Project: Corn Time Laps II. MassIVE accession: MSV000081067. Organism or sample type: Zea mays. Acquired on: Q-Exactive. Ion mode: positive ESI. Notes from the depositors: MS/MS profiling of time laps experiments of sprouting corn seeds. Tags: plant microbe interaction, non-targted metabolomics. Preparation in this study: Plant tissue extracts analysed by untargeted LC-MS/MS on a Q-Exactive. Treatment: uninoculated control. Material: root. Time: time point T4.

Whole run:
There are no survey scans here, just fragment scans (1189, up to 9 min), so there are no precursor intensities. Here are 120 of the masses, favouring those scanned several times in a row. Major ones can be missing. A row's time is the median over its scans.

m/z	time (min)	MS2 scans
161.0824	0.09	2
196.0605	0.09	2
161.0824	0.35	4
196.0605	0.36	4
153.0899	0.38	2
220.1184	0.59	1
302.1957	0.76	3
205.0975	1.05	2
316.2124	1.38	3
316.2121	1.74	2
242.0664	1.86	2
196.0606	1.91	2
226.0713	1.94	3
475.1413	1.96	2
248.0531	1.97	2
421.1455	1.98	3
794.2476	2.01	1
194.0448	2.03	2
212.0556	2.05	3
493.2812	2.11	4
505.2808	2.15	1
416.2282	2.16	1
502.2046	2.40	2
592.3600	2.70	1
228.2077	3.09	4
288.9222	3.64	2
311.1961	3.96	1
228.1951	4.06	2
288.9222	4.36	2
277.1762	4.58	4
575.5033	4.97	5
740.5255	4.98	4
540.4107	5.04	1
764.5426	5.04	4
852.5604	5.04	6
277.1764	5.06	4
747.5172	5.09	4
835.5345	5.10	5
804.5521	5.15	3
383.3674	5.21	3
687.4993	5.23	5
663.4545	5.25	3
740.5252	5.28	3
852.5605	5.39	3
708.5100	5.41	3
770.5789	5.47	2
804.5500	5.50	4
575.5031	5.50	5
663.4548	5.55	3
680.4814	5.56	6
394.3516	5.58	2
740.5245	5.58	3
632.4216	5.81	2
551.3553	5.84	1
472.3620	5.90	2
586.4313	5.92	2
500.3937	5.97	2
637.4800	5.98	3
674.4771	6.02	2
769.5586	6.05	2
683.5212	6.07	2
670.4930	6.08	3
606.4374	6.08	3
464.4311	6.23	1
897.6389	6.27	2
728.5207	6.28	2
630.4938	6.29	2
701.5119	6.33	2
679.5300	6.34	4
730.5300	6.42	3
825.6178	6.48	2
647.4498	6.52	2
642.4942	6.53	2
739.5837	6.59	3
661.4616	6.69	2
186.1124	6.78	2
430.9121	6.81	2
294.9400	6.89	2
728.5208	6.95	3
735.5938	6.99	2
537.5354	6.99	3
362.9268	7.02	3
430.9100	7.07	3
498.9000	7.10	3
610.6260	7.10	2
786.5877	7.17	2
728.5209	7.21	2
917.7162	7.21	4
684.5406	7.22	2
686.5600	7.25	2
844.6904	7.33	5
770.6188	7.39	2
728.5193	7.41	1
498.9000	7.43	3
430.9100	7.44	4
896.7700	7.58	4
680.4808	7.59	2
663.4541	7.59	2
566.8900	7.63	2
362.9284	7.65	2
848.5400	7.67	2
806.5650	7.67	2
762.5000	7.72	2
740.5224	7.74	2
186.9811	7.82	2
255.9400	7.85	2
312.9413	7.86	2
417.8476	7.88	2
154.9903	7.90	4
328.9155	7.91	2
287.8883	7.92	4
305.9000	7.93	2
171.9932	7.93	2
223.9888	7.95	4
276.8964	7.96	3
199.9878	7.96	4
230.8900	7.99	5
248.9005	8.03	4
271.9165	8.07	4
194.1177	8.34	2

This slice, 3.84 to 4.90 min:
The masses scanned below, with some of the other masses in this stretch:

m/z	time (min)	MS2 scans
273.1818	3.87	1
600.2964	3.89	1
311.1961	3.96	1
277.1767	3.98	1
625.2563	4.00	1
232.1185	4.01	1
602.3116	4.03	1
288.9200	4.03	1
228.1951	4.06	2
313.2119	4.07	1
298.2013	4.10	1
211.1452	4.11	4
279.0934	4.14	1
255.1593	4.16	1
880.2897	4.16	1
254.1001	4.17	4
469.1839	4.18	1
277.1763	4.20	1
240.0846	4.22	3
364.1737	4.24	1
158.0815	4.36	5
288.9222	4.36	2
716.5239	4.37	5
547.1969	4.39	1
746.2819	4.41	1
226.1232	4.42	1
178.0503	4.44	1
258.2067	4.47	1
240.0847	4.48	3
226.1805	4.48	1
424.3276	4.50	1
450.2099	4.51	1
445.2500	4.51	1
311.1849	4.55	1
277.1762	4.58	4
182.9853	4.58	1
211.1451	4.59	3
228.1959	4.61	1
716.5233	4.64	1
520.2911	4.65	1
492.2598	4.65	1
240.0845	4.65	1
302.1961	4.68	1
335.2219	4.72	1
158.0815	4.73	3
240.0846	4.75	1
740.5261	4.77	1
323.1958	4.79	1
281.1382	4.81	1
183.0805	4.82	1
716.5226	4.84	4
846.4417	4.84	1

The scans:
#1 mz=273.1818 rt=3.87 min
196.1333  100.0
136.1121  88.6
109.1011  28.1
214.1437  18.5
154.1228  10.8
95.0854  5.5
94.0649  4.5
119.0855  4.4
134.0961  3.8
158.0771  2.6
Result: Ion C13H25N2O4+, likely [M+NH4]+ of C13H21NO4; structure open. (p = 0.97).
Fragment ions: 94.0649 C6H8N+; 95.0854 C7H11+; 109.1011 C8H13+; 119.0855 C9H11+; 136.1121 C9H14N+; 154.1228 C9H16NO+; 196.1333 C11H18NO2+; 214.1437 C11H20NO3+

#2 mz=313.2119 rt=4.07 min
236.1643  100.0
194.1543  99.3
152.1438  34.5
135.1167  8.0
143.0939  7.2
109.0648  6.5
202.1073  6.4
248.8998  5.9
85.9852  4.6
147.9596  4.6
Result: Formula C16H28N2O4 ([M+H]+), rings plus double bonds: 4. No structure assigned.
Fragment ions: 109.0648 C7H9O+; 135.1167 C10H15+; 152.1438 C10H18N+; 194.1543 C12H20NO+; 202.1073 C9H16NO4+; 236.1643 C14H22NO2+

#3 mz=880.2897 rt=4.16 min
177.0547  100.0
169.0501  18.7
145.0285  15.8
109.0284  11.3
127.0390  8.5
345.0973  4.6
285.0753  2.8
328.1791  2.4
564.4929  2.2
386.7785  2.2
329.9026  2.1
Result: Tentatively COc1cc(C=CC(=O)OCC2OC(COC(C)=O)(OC3OC(COC(C)=O)C(O)C(OC(C)=O)C3OC(C)=O)C(OC(=O)C=Cc3ccc(O)c(OC)c3)C2O)ccc1O or a related isomer (C40H46O21, [M+NH4]+). (p = 0.53).
Fragment ions: 109.0284 C6H5O2+; 127.0390 C6H7O3+; 145.0285 C9H5O2+; 169.0501 C8H9O4+; 177.0547 C10H9O3+; 345.0973 C18H17O7+

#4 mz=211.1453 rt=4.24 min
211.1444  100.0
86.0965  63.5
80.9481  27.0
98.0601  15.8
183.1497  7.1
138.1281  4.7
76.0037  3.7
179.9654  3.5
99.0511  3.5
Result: Tentatively Cyclo(proline-leucine), CC(C)CC1NC(=O)C2CCCN2C1=O or a related isomer (C11H18N2O2, [M+H]+). (p = 0.52).
Possible structures for C11H18N2O2 [M+H]+ (probability): Cyclo(proline-leucine), CC(C)CC1NC(=O)C2CCCN2C1=O 0.43; something else 0.57
Fragment ions: 86.0965 C5H12N+; 98.0601 C5H8NO+; 138.1281 C9H16N+; 183.1497 C10H19N2O+; 211.1444 C11H19N2O2+ precursor

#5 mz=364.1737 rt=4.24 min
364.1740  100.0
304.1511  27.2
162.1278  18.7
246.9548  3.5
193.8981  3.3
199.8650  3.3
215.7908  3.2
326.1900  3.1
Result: Best ion formula, uncertain: C17H27NNaO6+. (p = 0.53).
Fragment ions: 162.1278 C11H16N+; 304.1511 C15H23NNaO4+; 364.1740 C17H27NNaO6+ precursor

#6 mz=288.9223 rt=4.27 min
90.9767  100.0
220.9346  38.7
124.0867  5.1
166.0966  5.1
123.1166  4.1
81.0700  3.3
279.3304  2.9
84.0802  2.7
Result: Likely inorganic or metal-containing ion. (p = 0.80)

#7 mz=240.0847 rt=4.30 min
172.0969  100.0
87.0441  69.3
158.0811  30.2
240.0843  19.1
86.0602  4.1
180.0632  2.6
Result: Ion C9H15NNaO5+, likely [M+Na]+ of C9H15NO5; structure open. Another ion of the same compound would help confirm this. (p = 0.92).
Fragment ions: 86.0602 C4H8NO+; 87.0441 C4H7O2+; 158.0811 C7H12NO3+; 172.0969 C8H14NO3+; 240.0843 C9H15NNaO5+ precursor

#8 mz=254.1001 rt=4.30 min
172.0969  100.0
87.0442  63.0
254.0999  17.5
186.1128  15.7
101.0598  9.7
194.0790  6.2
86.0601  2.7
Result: Tentatively 2-[acetyl(2-acetyloxyethyl)amino]ethyl acetate, CC(=O)OCCN(CCOC(C)=O)C(C)=O (C10H17NO5, [M+Na]+). (p = 0.65).
Possible structures for C10H17NO5 [M+Na]+ (probability): 2-[acetyl(2-acetyloxyethyl)amino]ethyl acetate, CC(=O)OCCN(CCOC(C)=O)C(C)=O 0.65; something else 0.35
Fragment ions: 87.0442 C4H7O2+; 101.0598 C5H9O2+; 172.0969 C8H14NO3+; 186.1128 C9H16NO3+; 194.0790 C8H13NNaO3+; 254.0999 C10H17NNaO5+ precursor

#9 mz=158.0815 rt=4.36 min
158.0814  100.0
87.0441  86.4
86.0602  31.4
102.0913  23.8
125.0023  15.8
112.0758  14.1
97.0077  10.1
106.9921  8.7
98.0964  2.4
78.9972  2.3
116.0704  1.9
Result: Best ion formula, uncertain: C7H12NO3+. (p = 0.76).
Fragment ions: 86.0602 C4H8NO+; 87.0441 C4H7O2+; 102.0913 C5H12NO+; 112.0758 C6H10NO+; 158.0814 C7H12NO3+ precursor

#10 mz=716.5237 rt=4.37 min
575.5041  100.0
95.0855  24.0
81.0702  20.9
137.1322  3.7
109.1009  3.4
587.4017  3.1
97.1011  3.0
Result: Level 3: PE 34:2 | C39H74NO8P | [M+H]+.
Fragment ions: 81.0702 C6H9+; 95.0855 C7H11+; 575.5041 C37H67O4+

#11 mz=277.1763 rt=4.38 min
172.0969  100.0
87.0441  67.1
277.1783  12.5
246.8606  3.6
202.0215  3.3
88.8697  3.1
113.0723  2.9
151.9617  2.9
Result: Best ion formula, uncertain: C12H25N2O5+. A better scan would help confirm this. (p = 0.88).
Fragment ions: 87.0441 C4H7O2+; 172.0969 C8H14NO3+; 277.1783 C12H25N2O5+ precursor

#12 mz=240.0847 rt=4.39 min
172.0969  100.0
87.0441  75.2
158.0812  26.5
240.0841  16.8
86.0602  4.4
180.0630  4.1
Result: Ion C9H15NNaO5+, likely [M+Na]+ of C9H15NO5; structure open. Another ion of the same compound would help confirm this. (p = 0.92).
Fragment ions: 86.0602 C4H8NO+; 87.0441 C4H7O2+; 158.0812 C7H12NO3+; 172.0969 C8H14NO3+; 180.0630 C7H11NNaO3+; 240.0841 C9H15NNaO5+ precursor

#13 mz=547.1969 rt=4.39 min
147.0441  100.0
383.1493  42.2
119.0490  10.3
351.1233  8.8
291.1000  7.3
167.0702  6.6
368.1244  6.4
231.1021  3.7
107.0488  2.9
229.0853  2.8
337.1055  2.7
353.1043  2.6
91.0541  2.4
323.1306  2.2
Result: Ion C31H31O9+, likely [M+H]+ of C31H30O9; structure open. (p = 0.74).
Fragment ions: 119.0490 C8H7O+; 147.0441 C9H7O2+; 167.0702 C9H11O3+; 351.1233 C21H19O5+; 383.1493 C22H23O6+

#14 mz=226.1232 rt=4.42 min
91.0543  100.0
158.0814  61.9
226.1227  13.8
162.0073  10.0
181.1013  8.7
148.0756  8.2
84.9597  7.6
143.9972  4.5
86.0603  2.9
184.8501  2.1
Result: Best ion formula, uncertain: C15H16NO+. (p = 0.64).
Fragment ions: 91.0543 C7H7+; 148.0756 C9H10NO+; 181.1013 C14H13+; 226.1227 C15H16NO+ precursor

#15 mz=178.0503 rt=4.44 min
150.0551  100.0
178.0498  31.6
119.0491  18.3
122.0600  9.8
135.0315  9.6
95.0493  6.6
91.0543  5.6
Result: The ion is C9H8NO3+. (p = 1.00).
Fragment ions: 91.0543 C7H7+; 95.0493 C6H7O+; 119.0491 C8H7O+; 122.0600 C7H8NO+; 150.0551 C8H8NO2+; 178.0498 C9H8NO3+ precursor

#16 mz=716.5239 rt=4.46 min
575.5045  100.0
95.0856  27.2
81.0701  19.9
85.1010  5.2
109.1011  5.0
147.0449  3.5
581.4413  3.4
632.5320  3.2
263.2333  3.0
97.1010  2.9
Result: Level 3: PE 34:2 | C39H74NO8P | [M+H]+.
Fragment ions: 81.0701 C6H9+; 85.1010 C6H13+; 95.0856 C7H11+; 109.1011 C8H13+; 575.5045 C37H67O4+

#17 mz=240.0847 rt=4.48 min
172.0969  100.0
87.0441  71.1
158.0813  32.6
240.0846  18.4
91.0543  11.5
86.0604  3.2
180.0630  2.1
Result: Ion C9H15NNaO5+, likely [M+Na]+ of C9H15NO5; structure open. Another ion of the same compound would help confirm this. (p = 0.92).
Fragment ions: 87.0441 C4H7O2+; 91.0543 C7H7+; 158.0813 C7H12NO3+; 172.0969 C8H14NO3+; 240.0846 C9H15NNaO5+ precursor

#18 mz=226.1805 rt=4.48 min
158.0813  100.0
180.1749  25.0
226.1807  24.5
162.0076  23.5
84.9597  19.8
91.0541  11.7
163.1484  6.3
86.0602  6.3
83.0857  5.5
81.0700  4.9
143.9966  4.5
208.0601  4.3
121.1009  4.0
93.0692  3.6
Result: Best ion formula, uncertain: C13H24NO2+. The call may need more than this one scan. Some main peaks are unassigned, so the spectrum may be mixed.

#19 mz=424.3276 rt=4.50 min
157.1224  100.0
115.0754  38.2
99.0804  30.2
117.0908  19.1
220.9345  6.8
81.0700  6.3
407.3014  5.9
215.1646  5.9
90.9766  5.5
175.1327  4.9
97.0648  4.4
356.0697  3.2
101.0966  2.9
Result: Tentatively C=CCOCC(C)OCC(C)OCC(C)OCC(C)OCC(C)OCC(C)O (C21H42O7, [M+NH4]+). (p = 0.63).
Possible structures for C21H42O7 [M+NH4]+ (probability): C=CCOCC(C)OCC(C)OCC(C)OCC(C)OCC(C)OCC(C)O 0.63; something else 0.37
Fragment ions: 81.0700 C6H9+; 97.0648 C6H9O+; 99.0804 C6H11O+; 115.0754 C6H11O2+; 117.0908 C6H13O2+; 157.1224 C9H17O2+; 175.1327 C9H19O3+; 215.1646 C12H23O3+; 407.3014 C21H43O7+

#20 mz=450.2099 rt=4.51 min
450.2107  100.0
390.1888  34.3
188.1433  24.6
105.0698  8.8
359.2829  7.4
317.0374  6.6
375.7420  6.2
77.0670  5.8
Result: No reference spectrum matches. Tentative formulas, best first: C21H33NNaO8+, score 0.25. Losses from the precursor: C2H4O2 to 390.1888. Low-mass fragments fit 105.0698 C8H9+.

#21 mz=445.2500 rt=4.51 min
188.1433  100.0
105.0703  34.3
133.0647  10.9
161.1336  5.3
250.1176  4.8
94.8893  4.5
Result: Best ion formula, uncertain: C28H33N2O3+. (p = 0.51).
Fragment ions: 105.0703 C8H9+; 133.0647 C9H9O+; 188.1433 C13H18N+

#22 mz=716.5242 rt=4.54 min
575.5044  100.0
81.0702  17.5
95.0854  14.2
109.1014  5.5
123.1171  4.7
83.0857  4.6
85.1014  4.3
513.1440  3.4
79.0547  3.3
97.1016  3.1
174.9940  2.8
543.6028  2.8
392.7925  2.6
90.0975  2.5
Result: [M+H]+ of PE 34:2, C39H74NO8P (rule-based lipid annotation). Sum composition; the individual chains are not resolved.
Fragment ions: 81.0702 C6H9+; 83.0857 C6H11+; 85.1014 C6H13+; 95.0854 C7H11+; 109.1014 C8H13+; 123.1171 C9H15+; 575.5044 C37H67O4+

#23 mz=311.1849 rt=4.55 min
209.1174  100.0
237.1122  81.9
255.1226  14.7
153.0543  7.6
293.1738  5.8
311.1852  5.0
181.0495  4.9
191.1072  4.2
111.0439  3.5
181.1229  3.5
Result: Ion C17H27O5+, likely [M+H]+ of C17H26O5; structure open. (p = 0.83).
Fragment ions: 153.0543 C8H9O3+; 181.0495 C9H9O4+; 191.1072 C12H15O2+; 209.1174 C12H17O3+; 237.1122 C13H17O4+; 255.1226 C13H19O5+; 293.1738 C17H25O4+; 311.1852 C17H27O5+ precursor

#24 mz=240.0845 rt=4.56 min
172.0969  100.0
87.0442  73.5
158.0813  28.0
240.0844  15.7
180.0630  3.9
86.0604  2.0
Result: Ion C9H15NNaO5+, likely [M+Na]+ of C9H15NO5; structure open. Another ion of the same compound would help confirm this. (p = 0.92).
Fragment ions: 87.0442 C4H7O2+; 158.0813 C7H12NO3+; 172.0969 C8H14NO3+; 240.0844 C9H15NNaO5+ precursor

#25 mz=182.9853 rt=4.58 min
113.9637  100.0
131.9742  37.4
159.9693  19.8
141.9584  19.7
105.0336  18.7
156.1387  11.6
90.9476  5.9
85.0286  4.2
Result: Likely inorganic or metal-containing ion. (p = 0.80)

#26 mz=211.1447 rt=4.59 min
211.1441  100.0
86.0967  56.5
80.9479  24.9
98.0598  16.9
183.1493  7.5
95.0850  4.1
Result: Tentatively Cyclo(proline-leucine), CC(C)CC1NC(=O)C2CCCN2C1=O or a related isomer (C11H18N2O2, [M+H]+). (p = 0.53). Class: Carboxylic acids and derivatives.
Possible structures for C11H18N2O2 [M+H]+ (probability): Cyclo(proline-leucine), CC(C)CC1NC(=O)C2CCCN2C1=O 0.44; something else 0.56
Fragment ions: 86.0967 C5H12N+; 95.0850 C7H11+; 98.0598 C5H8NO+; 183.1493 C10H19N2O+; 211.1441 C11H19N2O2+ precursor

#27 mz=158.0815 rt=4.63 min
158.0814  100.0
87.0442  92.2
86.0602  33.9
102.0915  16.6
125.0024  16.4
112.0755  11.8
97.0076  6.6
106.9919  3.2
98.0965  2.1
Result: Best ion formula, uncertain: C7H12NO3+. (p = 0.76).
Fragment ions: 86.0602 C4H8NO+; 87.0442 C4H7O2+; 102.0915 C5H12NO+; 112.0755 C6H10NO+; 158.0814 C7H12NO3+ precursor

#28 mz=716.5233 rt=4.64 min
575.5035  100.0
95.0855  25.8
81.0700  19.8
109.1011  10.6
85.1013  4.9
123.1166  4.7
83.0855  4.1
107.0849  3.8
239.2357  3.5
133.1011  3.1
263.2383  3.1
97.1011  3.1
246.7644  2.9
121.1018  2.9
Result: phosphatidylethanolamine; PE 34:2; C39H74NO8P; [M+H]+.
Fragment ions: 81.0700 C6H9+; 83.0855 C6H11+; 85.1013 C6H13+; 95.0855 C7H11+; 109.1011 C8H13+; 123.1166 C9H15+; 575.5035 C37H67O4+

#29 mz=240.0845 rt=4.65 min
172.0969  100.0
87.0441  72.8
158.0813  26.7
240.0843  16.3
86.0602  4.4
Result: Ion C9H15NNaO5+, likely [M+Na]+ of C9H15NO5; structure open. (p = 0.92). Class: Carboxylic acids and derivatives. Another ion of the same compound would help confirm this.
Fragment ions: 86.0602 C4H8NO+; 87.0441 C4H7O2+; 158.0813 C7H12NO3+; 172.0969 C8H14NO3+; 240.0843 C9H15NNaO5+ precursor

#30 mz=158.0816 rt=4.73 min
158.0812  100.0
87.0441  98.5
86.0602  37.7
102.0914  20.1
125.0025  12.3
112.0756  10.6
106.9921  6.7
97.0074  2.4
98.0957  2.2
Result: Best ion formula, uncertain: C7H12NO3+. (p = 0.76).
Fragment ions: 86.0602 C4H8NO+; 87.0441 C4H7O2+; 102.0914 C5H12NO+; 112.0756 C6H10NO+; 158.0812 C7H12NO3+ precursor

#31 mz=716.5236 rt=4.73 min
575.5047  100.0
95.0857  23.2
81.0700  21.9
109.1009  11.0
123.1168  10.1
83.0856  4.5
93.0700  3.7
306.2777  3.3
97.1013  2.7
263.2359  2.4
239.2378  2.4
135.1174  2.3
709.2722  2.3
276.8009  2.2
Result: Fragments are those of a phosphatidylethanolamine. Mass fits PE 34:2, C39H74NO8P, as [M+H]+.
Fragment ions: 81.0700 C6H9+; 83.0856 C6H11+; 95.0857 C7H11+; 109.1009 C8H13+; 123.1168 C9H15+; 575.5047 C37H67O4+

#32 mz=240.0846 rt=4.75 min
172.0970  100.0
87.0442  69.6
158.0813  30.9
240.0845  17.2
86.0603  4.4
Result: Ion C9H15NNaO5+, likely [M+Na]+ of C9H15NO5; structure open. Another ion of the same compound would help confirm this. (p = 0.92).
Fragment ions: 86.0603 C4H8NO+; 87.0442 C4H7O2+; 158.0813 C7H12NO3+; 172.0970 C8H14NO3+; 240.0845 C9H15NNaO5+ precursor

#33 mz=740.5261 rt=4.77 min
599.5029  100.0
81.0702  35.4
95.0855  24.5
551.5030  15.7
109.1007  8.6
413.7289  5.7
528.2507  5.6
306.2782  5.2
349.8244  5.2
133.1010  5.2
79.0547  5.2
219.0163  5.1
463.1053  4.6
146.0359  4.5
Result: Lipid: PE 36:4 (C41H74NO8P, [M+H]+).
Fragment ions: 79.0547 C6H7+; 81.0702 C6H9+; 95.0855 C7H11+; 109.1007 C8H13+; 133.1010 C10H13+; 306.2782 C20H36NO+; 551.5030 C35H67O4+; 599.5029 C39H67O4+

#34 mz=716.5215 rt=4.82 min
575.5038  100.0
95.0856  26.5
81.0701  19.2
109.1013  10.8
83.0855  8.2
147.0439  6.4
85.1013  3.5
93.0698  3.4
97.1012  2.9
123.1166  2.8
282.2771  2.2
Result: Level 3: PE 34:2 | C39H74NO8P | [M+H]+.
Fragment ions: 81.0701 C6H9+; 83.0855 C6H11+; 95.0856 C7H11+; 109.1013 C8H13+; 147.0439 C9H7O2+; 575.5038 C37H67O4+

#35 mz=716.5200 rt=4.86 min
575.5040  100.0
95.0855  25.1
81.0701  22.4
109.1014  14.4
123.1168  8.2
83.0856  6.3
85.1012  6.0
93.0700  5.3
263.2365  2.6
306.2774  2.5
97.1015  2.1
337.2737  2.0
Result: Level 3: PE 34:2 | C39H74NO8P | [M+H]+. Sum composition; the individual chains are not resolved.
Fragment ions: 81.0701 C6H9+; 83.0856 C6H11+; 85.1012 C6H13+; 93.0700 C7H9+; 95.0855 C7H11+; 109.1014 C8H13+; 123.1168 C9H15+; 575.5040 C37H67O4+

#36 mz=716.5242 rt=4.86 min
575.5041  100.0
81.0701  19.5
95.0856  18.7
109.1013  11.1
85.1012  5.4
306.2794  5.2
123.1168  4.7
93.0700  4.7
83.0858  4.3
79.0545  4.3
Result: [M+H]+ of PE 34:2, C39H74NO8P (rule-based lipid annotation). Sum composition; the individual chains are not resolved.
Fragment ions: 79.0545 C6H7+; 81.0701 C6H9+; 83.0858 C6H11+; 85.1012 C6H13+; 93.0700 C7H9+; 95.0856 C7H11+; 109.1013 C8H13+; 123.1168 C9H15+; 306.2794 C20H36NO+; 575.5041 C37H67O4+

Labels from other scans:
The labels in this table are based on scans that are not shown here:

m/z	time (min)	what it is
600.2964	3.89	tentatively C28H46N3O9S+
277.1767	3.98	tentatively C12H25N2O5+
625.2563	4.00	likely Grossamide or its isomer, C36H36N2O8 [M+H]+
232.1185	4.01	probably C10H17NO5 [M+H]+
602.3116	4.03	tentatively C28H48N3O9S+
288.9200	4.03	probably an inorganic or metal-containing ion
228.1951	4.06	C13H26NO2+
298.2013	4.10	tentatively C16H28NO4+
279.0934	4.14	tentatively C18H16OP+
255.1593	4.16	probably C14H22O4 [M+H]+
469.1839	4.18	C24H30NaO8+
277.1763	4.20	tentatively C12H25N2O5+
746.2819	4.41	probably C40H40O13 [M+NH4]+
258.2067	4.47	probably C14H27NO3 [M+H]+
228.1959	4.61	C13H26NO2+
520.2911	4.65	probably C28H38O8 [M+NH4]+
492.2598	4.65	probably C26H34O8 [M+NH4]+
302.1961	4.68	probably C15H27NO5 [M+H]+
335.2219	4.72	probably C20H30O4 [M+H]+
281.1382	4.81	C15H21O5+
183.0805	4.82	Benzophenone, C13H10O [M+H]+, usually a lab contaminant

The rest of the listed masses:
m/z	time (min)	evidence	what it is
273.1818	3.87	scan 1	probably C13H21NO4 [M+NH4]+
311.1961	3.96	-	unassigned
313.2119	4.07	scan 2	probably C16H28N2O4 [M+H]+
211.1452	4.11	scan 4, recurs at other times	tentatively Cyclo(proline-leucine) or an isomer, C11H18N2O2 [M+H]+ (perhaps background, or a peak's tail)
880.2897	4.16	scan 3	tentatively COc1cc(C=CC(=O)OCC2OC(COC(C)=O)(OC3OC(COC(C)=O)C(O)C(OC(C)=O)C3OC(C)=O)C(OC(=O)C=Cc3ccc(O)c(OC)c3)C2O)ccc1O or an isomer, C40H46O21 [M+NH4]+
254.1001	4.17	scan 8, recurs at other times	tentatively 2-[acetyl(2-acetyloxyethyl)amino]ethyl acetate, C10H17NO5 [M+Na]+, usually a lab contaminant (perhaps background, or a peak's tail)
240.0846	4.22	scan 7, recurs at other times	probably C9H15NO5 [M+Na]+ (perhaps background, or a peak's tail)
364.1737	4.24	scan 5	tentatively C17H27NNaO6+
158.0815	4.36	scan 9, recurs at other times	tentatively C7H12NO3+ (perhaps background, or a peak's tail)
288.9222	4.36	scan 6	probably an inorganic or metal-containing ion
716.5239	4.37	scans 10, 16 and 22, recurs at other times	PE 34:2, C39H74NO8P [M+H]+ (perhaps background, or a peak's tail)
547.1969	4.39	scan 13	probably C31H30O9 [M+H]+
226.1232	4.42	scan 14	tentatively C15H16NO+
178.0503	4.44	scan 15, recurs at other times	C9H8NO3+ (perhaps background, or a peak's tail)
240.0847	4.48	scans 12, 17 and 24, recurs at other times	probably C9H15NO5 [M+Na]+ (perhaps background, or a peak's tail)
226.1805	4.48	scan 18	tentatively C13H24NO2+ (the spectrum may be mixed)
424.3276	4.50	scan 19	tentatively C=CCOCC(C)OCC(C)OCC(C)OCC(C)OCC(C)OCC(C)O, C21H42O7 [M+NH4]+, usually a lab contaminant
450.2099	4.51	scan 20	unassigned
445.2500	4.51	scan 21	tentatively C28H33N2O3+
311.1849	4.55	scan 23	probably C17H26O5 [M+H]+
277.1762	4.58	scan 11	tentatively C12H25N2O5+
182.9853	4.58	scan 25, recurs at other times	probably an inorganic or metal-containing ion (perhaps background, or a peak's tail)
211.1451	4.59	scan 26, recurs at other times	tentatively Cyclo(proline-leucine) or an isomer, C11H18N2O2 [M+H]+ (perhaps background, or a peak's tail)
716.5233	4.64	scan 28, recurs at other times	PE 34:2, C39H74NO8P [M+H]+ (perhaps background, or a peak's tail)
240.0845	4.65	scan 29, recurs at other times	probably C9H15NO5 [M+Na]+ (perhaps background, or a peak's tail)
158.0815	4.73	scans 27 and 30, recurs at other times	tentatively C7H12NO3+ (perhaps background, or a peak's tail)
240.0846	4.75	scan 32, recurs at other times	probably C9H15NO5 [M+Na]+ (perhaps background, or a peak's tail)
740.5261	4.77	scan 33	PE 36:4, C41H74NO8P [M+H]+
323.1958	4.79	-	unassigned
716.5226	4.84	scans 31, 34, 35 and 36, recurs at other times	PE 34:2, C39H74NO8P [M+H]+ (perhaps background, or a peak's tail)
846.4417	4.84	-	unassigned